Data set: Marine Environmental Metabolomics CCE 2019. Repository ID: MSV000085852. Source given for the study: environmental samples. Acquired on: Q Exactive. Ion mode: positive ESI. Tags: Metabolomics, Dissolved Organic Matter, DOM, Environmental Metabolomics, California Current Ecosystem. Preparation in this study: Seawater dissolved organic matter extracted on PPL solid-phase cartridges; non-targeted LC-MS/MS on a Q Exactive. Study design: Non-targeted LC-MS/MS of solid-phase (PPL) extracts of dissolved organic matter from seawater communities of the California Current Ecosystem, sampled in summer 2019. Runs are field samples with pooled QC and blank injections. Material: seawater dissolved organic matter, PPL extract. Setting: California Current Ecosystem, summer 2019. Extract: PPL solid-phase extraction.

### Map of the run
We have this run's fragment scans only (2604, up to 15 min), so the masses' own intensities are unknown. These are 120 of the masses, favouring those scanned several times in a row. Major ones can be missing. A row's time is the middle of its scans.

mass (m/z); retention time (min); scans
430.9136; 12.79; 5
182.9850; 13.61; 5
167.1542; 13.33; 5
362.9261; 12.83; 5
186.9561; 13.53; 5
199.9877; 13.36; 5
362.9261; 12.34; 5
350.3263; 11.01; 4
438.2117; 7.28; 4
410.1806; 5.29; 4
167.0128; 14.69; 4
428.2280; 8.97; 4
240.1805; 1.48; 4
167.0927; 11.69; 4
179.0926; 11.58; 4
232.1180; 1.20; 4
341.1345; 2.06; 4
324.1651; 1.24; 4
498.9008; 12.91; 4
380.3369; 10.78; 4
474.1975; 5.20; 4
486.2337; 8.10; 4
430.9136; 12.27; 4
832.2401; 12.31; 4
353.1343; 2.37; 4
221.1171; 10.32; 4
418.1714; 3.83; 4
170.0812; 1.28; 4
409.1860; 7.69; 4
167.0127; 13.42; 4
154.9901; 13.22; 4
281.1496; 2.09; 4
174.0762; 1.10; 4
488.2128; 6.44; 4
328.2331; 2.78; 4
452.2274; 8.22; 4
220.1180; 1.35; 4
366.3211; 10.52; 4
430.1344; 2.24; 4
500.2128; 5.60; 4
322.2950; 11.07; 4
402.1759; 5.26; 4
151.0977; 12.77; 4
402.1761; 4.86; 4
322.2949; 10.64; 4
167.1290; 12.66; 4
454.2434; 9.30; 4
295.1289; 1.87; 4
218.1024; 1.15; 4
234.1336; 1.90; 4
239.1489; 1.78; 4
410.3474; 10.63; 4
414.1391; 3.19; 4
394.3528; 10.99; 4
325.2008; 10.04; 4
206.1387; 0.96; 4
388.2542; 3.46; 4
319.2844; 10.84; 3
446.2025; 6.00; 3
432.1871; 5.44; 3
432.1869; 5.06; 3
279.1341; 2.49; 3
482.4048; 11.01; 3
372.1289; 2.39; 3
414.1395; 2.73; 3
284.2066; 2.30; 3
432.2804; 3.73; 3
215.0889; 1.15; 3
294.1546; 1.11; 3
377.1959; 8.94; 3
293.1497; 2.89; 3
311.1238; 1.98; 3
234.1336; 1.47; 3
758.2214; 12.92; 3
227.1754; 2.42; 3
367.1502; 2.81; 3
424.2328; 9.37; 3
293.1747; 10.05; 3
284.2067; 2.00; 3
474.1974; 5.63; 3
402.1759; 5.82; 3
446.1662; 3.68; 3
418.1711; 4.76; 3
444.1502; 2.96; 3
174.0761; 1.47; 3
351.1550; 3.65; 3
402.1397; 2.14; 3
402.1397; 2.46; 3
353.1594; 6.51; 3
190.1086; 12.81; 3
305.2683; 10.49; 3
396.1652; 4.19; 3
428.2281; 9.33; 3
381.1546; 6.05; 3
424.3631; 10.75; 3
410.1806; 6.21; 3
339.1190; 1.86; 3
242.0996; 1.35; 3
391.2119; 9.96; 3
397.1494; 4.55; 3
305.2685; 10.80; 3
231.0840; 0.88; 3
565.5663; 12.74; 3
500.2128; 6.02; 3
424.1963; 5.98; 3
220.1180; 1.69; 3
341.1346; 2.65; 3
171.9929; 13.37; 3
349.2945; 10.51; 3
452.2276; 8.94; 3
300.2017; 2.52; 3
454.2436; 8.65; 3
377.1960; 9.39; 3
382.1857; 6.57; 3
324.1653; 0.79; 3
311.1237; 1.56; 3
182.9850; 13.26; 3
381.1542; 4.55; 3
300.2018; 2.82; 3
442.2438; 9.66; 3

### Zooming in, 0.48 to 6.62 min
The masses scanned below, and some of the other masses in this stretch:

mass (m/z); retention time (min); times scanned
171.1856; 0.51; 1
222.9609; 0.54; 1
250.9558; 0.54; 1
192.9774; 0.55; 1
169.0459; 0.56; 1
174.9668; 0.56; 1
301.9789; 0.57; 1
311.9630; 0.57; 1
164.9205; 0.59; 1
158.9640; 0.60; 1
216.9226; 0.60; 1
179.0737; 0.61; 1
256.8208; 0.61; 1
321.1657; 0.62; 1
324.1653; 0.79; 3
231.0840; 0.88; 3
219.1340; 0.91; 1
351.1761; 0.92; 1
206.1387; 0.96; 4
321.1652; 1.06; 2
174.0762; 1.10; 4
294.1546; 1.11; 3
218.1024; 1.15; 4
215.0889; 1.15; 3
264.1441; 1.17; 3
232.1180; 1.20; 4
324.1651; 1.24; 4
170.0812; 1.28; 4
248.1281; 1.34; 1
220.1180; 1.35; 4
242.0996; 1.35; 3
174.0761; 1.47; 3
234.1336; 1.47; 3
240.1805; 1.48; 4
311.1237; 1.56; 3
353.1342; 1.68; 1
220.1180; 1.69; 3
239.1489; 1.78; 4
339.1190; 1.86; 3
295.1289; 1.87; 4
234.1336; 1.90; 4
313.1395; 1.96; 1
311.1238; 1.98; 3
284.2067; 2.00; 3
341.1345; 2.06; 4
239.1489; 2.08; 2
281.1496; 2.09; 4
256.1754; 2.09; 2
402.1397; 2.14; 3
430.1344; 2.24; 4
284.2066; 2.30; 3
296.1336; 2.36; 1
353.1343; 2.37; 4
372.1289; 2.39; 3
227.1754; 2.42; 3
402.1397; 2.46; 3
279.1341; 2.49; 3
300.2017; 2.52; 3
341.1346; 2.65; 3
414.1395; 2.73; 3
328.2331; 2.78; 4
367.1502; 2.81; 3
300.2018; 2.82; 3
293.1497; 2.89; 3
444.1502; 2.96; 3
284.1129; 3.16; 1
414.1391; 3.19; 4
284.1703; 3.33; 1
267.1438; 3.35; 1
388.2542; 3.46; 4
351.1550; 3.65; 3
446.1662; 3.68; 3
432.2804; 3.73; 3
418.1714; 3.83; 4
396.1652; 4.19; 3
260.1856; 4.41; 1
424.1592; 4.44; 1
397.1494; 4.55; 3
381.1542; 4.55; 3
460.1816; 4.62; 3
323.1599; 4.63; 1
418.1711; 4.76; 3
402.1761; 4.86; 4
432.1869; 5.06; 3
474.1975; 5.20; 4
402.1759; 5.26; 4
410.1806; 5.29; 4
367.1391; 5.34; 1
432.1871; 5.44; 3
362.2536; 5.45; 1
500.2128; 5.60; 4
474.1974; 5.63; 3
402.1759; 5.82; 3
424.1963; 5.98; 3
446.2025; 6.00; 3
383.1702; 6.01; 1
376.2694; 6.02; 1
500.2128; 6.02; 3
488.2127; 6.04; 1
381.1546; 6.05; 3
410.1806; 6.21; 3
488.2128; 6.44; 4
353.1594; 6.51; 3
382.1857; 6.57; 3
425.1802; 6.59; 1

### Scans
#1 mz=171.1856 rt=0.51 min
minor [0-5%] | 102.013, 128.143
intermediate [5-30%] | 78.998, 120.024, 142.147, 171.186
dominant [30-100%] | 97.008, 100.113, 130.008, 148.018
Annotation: Composition C10H23N2+; not identified further. A better scan would help confirm this. Much of the strong signal is not assigned to this ion.

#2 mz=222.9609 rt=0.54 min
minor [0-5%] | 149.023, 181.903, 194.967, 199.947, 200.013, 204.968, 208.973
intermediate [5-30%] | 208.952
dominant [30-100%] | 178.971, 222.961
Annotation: Reads as inorganic or metal-containing ion.

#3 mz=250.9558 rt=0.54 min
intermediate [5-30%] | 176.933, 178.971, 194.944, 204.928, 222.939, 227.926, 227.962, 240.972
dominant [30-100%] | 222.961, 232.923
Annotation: Reads as inorganic or metal-containing ion.

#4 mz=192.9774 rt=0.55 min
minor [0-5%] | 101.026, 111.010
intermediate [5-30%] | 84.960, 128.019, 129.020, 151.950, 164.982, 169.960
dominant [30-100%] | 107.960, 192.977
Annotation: Likely calcium adduct ion: CaC3H4N3O3Na+.

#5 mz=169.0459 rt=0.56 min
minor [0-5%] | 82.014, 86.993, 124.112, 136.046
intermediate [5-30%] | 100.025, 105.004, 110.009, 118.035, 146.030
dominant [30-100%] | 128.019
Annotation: Likely magnesium adduct ion: MgC5H9N2O3+.

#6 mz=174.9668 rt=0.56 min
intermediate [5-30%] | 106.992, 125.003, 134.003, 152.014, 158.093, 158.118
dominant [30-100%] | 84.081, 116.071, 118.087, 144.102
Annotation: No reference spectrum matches. No formula scored well.

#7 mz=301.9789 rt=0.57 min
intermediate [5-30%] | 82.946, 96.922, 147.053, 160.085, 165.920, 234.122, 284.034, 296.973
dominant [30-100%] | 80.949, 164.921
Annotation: Reads as inorganic or metal-containing ion.

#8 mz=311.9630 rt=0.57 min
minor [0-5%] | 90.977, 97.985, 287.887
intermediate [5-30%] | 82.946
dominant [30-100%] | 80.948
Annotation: Reads as inorganic or metal-containing ion.

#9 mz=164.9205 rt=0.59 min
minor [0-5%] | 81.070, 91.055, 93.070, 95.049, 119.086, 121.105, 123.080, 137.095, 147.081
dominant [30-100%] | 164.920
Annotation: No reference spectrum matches. No formula scored well.

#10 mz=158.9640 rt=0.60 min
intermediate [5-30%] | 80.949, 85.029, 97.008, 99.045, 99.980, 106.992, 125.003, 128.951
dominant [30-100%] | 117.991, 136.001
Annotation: Reads as salt cluster ion. A better scan would help confirm this.

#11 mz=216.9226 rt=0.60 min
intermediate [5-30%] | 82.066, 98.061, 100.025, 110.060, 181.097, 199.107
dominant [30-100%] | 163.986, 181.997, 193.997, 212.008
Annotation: Reads as inorganic or metal-containing ion. A better scan would help confirm this.

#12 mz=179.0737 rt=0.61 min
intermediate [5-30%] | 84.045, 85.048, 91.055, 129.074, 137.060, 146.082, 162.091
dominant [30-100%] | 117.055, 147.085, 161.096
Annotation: Composition C7H15O3S+; not identified further. A better scan would help confirm this.

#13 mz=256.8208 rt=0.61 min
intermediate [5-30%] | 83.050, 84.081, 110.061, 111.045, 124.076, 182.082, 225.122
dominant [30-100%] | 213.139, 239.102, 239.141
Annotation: Reads as inorganic or metal-containing ion. A better scan would help confirm this.

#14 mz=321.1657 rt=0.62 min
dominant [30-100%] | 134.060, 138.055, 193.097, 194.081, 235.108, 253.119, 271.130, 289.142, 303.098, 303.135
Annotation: Best ion formula, uncertain: C13H25N2O7+. This spectrum alone may not be enough to confirm it.
Peak assignments:
  271.130 = C12H19N2O5+
  253.119 = C12H17N2O4+
  235.108 = C12H15N2O3+
  194.081 = C10H12NO3+
  193.097 = C10H13N2O2+
  138.055 = C7H8NO2+
  134.060 = C8H8NO+

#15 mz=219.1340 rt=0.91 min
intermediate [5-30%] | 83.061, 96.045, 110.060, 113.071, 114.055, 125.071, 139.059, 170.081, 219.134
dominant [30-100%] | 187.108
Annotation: Composition C9H19N2O4+; not identified further.
Peak assignments:
  219.134 = C9H19N2O4+ precursor
  187.108 = C8H15N2O3+ (CH4O lost)
  170.081 = C8H12NO3+
  125.071 = C6H9N2O+
  114.055 = C5H8NO2+ (C4H11NO2 lost)
  113.071 = C5H9N2O+ (C4H10O3 lost)
  110.060 = C6H8NO+
  96.045 = C5H6NO+
  83.061 = C4H7N2+ (C5H12O4 lost)

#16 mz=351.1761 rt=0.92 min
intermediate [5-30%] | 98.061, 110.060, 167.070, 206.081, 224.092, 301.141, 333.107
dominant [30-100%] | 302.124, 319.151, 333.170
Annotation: C14H27N2O8+; most likely C14H26N2O8 as [M+H]+. No structure assigned.
Peak assignments:
  319.151 = C13H23N2O7+ (CH4O lost)
  302.124 = C13H20NO7+
  301.141 = C13H21N2O6+
  224.092 = C11H14NO4+
  206.081 = C11H12NO3+
  167.070 = C9H11O3+
  110.060 = C6H8NO+
  98.061 = C5H8NO+

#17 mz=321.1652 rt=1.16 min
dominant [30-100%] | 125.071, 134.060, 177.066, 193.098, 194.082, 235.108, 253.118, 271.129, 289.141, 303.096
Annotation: C13H25N2O7+; most likely C13H24N2O7 as [M+H]+. No structure assigned.
Peak assignments:
  289.141 = C12H21N2O6+ (CH4O lost)
  271.129 = C12H19N2O5+
  253.118 = C12H17N2O4+
  235.108 = C12H15N2O3+
  194.082 = C10H12NO3+
  193.098 = C10H13N2O2+
  134.060 = C8H8NO+
  125.071 = C6H9N2O+ (C7H16O6 lost)

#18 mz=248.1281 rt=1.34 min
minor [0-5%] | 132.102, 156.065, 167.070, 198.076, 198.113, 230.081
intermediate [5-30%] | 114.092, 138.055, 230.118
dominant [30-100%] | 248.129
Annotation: C14H18NO3+; most likely C14H17NO3 as [M+H]+. No structure assigned.
Peak assignments:
  248.129 = C14H18NO3+ precursor
  230.118 = C14H16NO2+ (H2O lost)
  198.113 = C10H16NO3+ (C4H2 lost)
  167.070 = C9H11O3+ (C5H7N lost)
  156.065 = C7H10NO3+ (C7H8 lost)
  138.055 = C7H8NO2+ (C7H10O lost)
  132.102 = C6H14NO2+ (C8H4O lost)
  114.092 = C6H12NO+ (C8H6O2 lost)

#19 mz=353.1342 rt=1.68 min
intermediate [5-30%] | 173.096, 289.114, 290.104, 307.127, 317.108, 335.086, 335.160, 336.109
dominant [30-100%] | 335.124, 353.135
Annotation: Composition C16H21N2O7+; not identified further.
Peak assignments:
  353.135 = C16H21N2O7+ precursor
  336.109 = C16H18NO7+ (NH3 lost)
  335.124 = C16H19N2O6+ (H2O lost)
  290.104 = C15H16NO5+ (CH5NO2 lost)
  173.096 = C12H13O+ (C4H8N2O6 lost)

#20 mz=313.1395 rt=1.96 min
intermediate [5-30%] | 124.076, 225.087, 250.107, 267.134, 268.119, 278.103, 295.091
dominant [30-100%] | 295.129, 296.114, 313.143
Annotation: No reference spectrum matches. No formula scored well. Losses from the precursor: NH3 to 296.114, H2O + NH3 to 278.103, CH3NO to 268.119, CH2O2 to 267.134. Small ions: 124.076 C7H10NO+.

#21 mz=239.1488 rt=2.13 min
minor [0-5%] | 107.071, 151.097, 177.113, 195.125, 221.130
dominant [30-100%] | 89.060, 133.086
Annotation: Composition C10H23O6+; not identified further.
Peak assignments:
  133.086 = C6H13O3+ (C4H10O3 lost)
  89.060 = C4H9O2+ (C6H14O4 lost)

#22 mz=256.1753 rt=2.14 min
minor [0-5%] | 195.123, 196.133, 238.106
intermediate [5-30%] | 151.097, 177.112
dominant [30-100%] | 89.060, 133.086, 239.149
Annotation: Best structure, with high confidence: pentaethylene glycol, OCCOCCOCCOCCOCCO (C10H22O6, [M+NH4]+).
Chance of each structure for C10H22O6 [M+NH4]+:
  0.91 pentaethylene glycol, OCCOCCOCCOCCOCCO
  0.09 none of these
Peak assignments:
  239.149 = C10H23O6+ (NH3 lost)
  195.123 = C8H19O5+ (*OCCOCCOCCOCCO)
  177.112 = C8H17O4+ (*CCOCCOCCOCCO)
  151.097 = C6H15O4+ (*OCCOCCOCCO)
  133.086 = C6H13O3+ (*CCOCCOCCO)
  89.060 = C4H9O2+ (*CCOCCO)

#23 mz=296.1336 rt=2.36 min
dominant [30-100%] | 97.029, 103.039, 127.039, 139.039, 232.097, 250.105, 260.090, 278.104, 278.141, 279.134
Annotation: Best ion formula, uncertain: C11H22NO8+. Another ion of the same compound would help confirm this.
Peak assignments:
  260.090 = C11H16O7+•
  139.039 = C7H7O3+
  127.039 = C6H7O3+
  103.039 = C4H7O3+ (C7H15NO5 lost)
  97.029 = C5H5O2+

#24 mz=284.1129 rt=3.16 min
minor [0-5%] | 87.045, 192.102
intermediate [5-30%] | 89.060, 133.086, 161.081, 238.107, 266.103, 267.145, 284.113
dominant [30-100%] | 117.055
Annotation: Composition C13H18NO6+; not identified further.
Peak assignments:
  284.113 = C13H18NO6+ precursor
  266.103 = C13H16NO5+ (H2O lost)
  192.102 = C11H14NO2+ (C2H4O4 lost)
  161.081 = C7H13O4+ (C6H5NO2 lost)
  133.086 = C6H13O3+ (C7H5NO3 lost)
  117.055 = C5H9O3+ (C8H9NO3 lost)
  89.060 = C4H9O2+ (C9H9NO4 lost)

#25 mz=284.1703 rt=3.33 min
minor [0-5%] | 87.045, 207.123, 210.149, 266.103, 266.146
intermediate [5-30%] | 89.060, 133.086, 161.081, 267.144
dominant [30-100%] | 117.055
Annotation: [M+NH4]+ of C11H22O7; best candidate, uncertain: COC(=O)COCCOCCOCCOCCO. Likely class: Carboxylic acids and derivatives.
Chance of each structure for C11H22O7 [M+NH4]+:
  0.69 COC(=O)COCCOCCOCCOCCO
  0.31 none of these
Peak assignments:
  267.144 = C11H23O7+ (NH3 lost)
  133.086 = C6H13O3+ (C5H13NO4 lost)
  117.055 = C5H9O3+
  89.060 = C4H9O2+ (C7H17NO5 lost)

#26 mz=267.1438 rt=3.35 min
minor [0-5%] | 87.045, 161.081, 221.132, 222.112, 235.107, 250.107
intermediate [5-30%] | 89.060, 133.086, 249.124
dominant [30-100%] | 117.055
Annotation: Elutes with scan 25, and the two masses fit one molecule, C11H22O7, as [M+NH4]+ there and [M+H]+ here. So this ion is probably C11H23O7+.
Chance of each structure for C11H22O7 [M+H]+:
  0.22 COC(=O)COCCOCCOCCOCCO
  0.78 none of these
Peak assignments:
  133.086 = C6H13O3+ (C5H10O4 lost)
  117.055 = C5H9O3+ (C6H14O4 lost)
  89.060 = C4H9O2+ (C7H14O5 lost)

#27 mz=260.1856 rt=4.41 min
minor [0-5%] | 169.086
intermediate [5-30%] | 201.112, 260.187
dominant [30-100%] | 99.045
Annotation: Composition C13H26NO4+; not identified further.
Chance of each structure for C13H26NO4 [M]+:
  0.09 [4-carboxy-3-(3-methylbutanoyloxy)butyl]-trimethylazanium, CC(C)CC(=O)OC(CC[N+](C)(C)C)CC(=O)O
  0.05 (4-carboxy-3-pentanoyloxybutyl)-trimethylazanium, CCCCC(=O)OC(CC[N+](C)(C)C)CC(=O)O
  0.86 none of these
Peak assignments:
  260.187 = C13H26NO4+ precursor
  201.112 = C10H17O4+ (C3H9N lost)
  99.045 = C5H7O2+ (C8H19NO2 lost)

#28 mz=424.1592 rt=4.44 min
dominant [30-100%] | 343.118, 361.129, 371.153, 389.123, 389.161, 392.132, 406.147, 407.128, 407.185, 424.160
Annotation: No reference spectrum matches. No formula scored well. Losses from the precursor: H2O + NH3 to 389.123.

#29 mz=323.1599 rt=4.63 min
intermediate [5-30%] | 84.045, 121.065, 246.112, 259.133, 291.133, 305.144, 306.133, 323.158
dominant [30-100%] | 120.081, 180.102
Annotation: C16H23N2O5+; most likely C16H22N2O5 as [M+H]+. No structure assigned.
Chance of each structure for C16H22N2O5 [M+H]+:
  0.19 COC(=O)C(N)CCC(=O)NC(Cc1ccccc1)C(=O)OC (in silico)
  0.81 none of these
Peak assignments:
  323.158 = C16H23N2O5+ precursor
  306.133 = C16H20NO5+ (NH3 lost)
  180.102 = C10H14NO2+ (C6H9NO3 lost)
  121.065 = C8H9O+
  120.081 = C8H10N+
  84.045 = C4H6NO+

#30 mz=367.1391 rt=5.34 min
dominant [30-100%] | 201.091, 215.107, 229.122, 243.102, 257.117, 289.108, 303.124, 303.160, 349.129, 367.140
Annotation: Composition C18H23O8+; not identified further.
Peak assignments:
  367.140 = C18H23O8+ precursor
  349.129 = C18H21O7+ (H2O lost)
  303.124 = C17H19O5+ (CH2O2 + H2O lost)
  289.108 = C16H17O5+ (C2H6O3 lost)
  257.117 = C16H17O3+ (C2H6O5 lost)
  243.102 = C15H15O3+ (C3H8O5 lost)
  215.107 = C14H15O2+ (C4H8O6 lost)
  201.091 = C13H13O2+ (C5H10O6 lost)

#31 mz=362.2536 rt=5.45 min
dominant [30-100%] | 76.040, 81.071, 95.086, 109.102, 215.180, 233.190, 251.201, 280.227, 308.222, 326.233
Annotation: C18H36NO6+; most likely C18H35NO6 as [M+H]+. No structure assigned. Likely class: Carboxylic acids and derivatives.
Chance of each structure for C18H35NO6 [M+H]+:
  0.16 O=C(O)CNC(=O)CCCCCCCC(O)C(O)CCCCCCO (in silico)
  0.84 none of these
Peak assignments:
  326.233 = C18H32NO4+ (2 H2O lost)
  308.222 = C18H30NO3+ (3 H2O lost)
  280.227 = C17H30NO2+
  251.201 = C16H27O2+
  233.190 = C16H25O+
  215.180 = C16H23+
  109.102 = C8H13+
  95.086 = C7H11+
  81.071 = C6H9+
  76.040 = C2H6NO2+

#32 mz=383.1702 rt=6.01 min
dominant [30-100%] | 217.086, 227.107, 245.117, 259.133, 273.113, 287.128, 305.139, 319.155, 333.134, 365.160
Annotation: C19H27O8+; most likely C19H26O8 as [M+H]+. No structure assigned.
Peak assignments:
  365.160 = C19H25O7+ (H2O lost)
  333.134 = C18H21O6+
  319.155 = C18H23O5+ (CH2O2 + H2O lost)
  305.139 = C17H21O5+ (C2H6O3 lost)
  287.128 = C17H19O4+
  273.113 = C16H17O4+
  259.133 = C16H19O3+ (C3H8O5 lost)
  217.086 = C13H13O3+ (C6H14O5 lost)

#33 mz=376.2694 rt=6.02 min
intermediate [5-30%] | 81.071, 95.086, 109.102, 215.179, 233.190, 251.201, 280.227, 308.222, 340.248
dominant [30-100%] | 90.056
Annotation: C19H38NO6+; most likely C19H37NO6 as [M+H]+. No structure assigned. Likely class: Carboxylic acids and derivatives.
Peak assignments:
  340.248 = C19H34NO4+ (2 H2O lost)
  308.222 = C18H30NO3+
  280.227 = C17H30NO2+
  251.201 = C16H27O2+
  233.190 = C16H25O+
  215.179 = C16H23+
  109.102 = C8H13+
  95.086 = C7H11+
  90.056 = C3H8NO2+
  81.071 = C6H9+

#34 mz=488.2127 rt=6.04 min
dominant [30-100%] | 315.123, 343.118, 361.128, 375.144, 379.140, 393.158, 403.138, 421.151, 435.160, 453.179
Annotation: C22H34NO11+; most likely C22H30O11 as [M+NH4]+. No structure assigned.
Peak assignments:
  421.151 = C21H25O9+
  379.140 = C19H23O8+
  375.144 = C20H23O7+
  361.128 = C19H21O7+
  343.118 = C19H19O6+

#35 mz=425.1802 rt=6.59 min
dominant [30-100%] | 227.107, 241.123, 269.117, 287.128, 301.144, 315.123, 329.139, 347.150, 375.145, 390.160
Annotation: Composition C21H29O9+; not identified further.
Peak assignments:
  375.145 = C20H23O7+
  347.150 = C19H23O6+ (C2H6O3 lost)
  329.139 = C19H21O5+
  315.123 = C18H19O5+
  301.144 = C18H21O4+ (C3H8O5 lost)
  287.128 = C17H19O4+ (C4H10O5 lost)
  241.123 = C16H17O2+ (C5H12O7 lost)
  227.107 = C15H15O2+ (C6H14O7 lost)

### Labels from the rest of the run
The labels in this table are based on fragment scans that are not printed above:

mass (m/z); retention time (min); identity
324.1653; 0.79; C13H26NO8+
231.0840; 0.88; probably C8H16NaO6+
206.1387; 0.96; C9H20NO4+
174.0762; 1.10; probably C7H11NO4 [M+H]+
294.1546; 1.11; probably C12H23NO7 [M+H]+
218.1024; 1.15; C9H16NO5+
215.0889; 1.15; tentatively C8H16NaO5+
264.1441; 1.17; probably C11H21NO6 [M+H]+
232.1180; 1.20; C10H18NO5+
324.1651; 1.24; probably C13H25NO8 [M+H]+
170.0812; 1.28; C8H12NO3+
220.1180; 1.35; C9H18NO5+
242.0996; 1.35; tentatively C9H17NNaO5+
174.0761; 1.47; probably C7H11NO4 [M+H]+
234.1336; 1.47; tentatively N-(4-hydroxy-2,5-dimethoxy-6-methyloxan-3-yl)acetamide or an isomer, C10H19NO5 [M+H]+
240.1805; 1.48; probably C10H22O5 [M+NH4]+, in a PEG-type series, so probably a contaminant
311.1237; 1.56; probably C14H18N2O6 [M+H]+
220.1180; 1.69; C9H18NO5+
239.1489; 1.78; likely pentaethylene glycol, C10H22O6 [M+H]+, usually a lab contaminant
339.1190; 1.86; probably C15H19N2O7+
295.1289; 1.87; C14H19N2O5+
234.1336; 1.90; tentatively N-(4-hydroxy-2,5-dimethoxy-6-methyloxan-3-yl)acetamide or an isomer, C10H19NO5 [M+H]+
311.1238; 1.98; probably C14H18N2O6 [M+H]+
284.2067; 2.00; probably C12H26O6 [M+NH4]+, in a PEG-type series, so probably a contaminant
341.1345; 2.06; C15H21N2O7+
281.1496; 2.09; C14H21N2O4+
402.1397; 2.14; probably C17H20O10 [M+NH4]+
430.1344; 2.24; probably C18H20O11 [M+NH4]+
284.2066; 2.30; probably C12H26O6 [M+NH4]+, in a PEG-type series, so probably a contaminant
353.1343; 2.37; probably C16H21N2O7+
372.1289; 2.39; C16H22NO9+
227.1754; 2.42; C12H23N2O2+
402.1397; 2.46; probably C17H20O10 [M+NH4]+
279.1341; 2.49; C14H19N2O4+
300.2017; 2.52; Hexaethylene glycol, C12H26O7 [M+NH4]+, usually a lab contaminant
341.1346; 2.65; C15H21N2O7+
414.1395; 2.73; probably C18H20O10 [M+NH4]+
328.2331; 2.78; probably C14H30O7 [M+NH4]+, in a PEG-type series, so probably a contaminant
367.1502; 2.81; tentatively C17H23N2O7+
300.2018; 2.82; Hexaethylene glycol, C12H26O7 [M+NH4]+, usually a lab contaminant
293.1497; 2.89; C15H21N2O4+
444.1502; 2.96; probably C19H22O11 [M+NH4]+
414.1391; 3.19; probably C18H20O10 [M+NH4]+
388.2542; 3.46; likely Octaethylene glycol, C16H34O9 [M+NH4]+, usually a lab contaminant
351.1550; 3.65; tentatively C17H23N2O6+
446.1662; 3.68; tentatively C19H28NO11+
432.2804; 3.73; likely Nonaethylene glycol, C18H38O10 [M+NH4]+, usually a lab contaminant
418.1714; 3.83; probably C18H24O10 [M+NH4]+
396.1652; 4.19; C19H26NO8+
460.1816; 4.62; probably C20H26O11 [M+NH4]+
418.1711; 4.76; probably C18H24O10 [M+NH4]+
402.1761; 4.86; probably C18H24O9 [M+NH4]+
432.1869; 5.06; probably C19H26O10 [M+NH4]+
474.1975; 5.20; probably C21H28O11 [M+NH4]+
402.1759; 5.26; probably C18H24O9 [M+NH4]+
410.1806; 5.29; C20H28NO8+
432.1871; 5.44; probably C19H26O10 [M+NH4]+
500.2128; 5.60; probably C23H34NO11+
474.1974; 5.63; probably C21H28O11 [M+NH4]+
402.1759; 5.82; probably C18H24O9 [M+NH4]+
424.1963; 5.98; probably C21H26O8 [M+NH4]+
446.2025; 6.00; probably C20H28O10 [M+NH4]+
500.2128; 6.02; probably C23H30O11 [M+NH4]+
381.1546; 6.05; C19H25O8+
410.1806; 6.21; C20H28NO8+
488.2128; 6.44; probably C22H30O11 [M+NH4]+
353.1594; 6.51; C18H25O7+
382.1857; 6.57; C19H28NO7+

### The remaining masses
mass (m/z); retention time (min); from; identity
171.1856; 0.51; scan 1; probably C10H23N2+ (the spectrum may be mixed)
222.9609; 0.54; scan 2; probably an inorganic or metal-containing ion
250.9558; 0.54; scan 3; probably an inorganic or metal-containing ion
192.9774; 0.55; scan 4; probably a calcium adduct ion
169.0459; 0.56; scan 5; probably a magnesium adduct ion
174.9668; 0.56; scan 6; not assigned
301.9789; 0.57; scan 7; probably an inorganic or metal-containing ion
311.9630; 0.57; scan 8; probably an inorganic or metal-containing ion
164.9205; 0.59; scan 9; not assigned
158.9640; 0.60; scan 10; probably a salt cluster ion
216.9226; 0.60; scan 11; probably an inorganic or metal-containing ion
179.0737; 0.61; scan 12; probably C7H15O3S+
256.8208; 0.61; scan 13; probably an inorganic or metal-containing ion
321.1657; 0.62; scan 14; tentatively C13H25N2O7+
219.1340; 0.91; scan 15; C9H19N2O4+
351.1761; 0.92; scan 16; probably C14H26N2O8 [M+H]+
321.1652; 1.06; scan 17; probably C13H24N2O7 [M+H]+
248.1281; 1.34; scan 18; probably C14H17NO3 [M+H]+
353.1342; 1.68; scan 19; C16H21N2O7+
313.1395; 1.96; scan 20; not assigned
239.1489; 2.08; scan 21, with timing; probably [M+H]+ of the molecule that gives 256.1754 (pentaethylene glycol), usually a lab contaminant
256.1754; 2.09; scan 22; pentaethylene glycol, C10H22O6 [M+NH4]+, usually a lab contaminant
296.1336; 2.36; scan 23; tentatively C11H22NO8+
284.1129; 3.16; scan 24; C13H18NO6+
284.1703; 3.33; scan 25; tentatively COC(=O)COCCOCCOCCOCCO, C11H22O7 [M+NH4]+, usually a lab contaminant
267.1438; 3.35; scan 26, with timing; probably [M+H]+ of the molecule that gives 284.1703 (tentatively COC(=O)COCCOCCOCCOCCO), usually a lab contaminant
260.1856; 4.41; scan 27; C13H26NO4+
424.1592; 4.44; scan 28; not assigned
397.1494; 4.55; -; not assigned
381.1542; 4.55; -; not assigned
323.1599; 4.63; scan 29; probably C16H22N2O5 [M+H]+
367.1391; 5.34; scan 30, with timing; probably [M+H-H2O]+ of the molecule that gives 402.1759 (C18H24O9)
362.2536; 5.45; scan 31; probably C18H35NO6 [M+H]+
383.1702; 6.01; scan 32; probably C19H26O8 [M+H]+
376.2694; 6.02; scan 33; probably C19H37NO6 [M+H]+
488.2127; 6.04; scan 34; probably C22H30O11 [M+NH4]+
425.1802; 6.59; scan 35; C21H29O9+

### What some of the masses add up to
- At 2.09 min, 2 masses probably come from one molecule, pentaethylene glycol (C10H22O6), usually a lab contaminant: 256.1754 [M+NH4]+ and 239.1489 [M+H]+.
- At 3.33 min, 2 masses probably come from one molecule, tentatively COC(=O)COCCOCCOCCOCCO (C11H22O7), usually a lab contaminant: 284.1703 [M+NH4]+ and 267.1438 [M+H]+.
- At 5.26 min, 2 masses probably come from one molecule, C18H24O9: 402.1759 [M+NH4]+ and 367.1391 [M+H-H2O]+.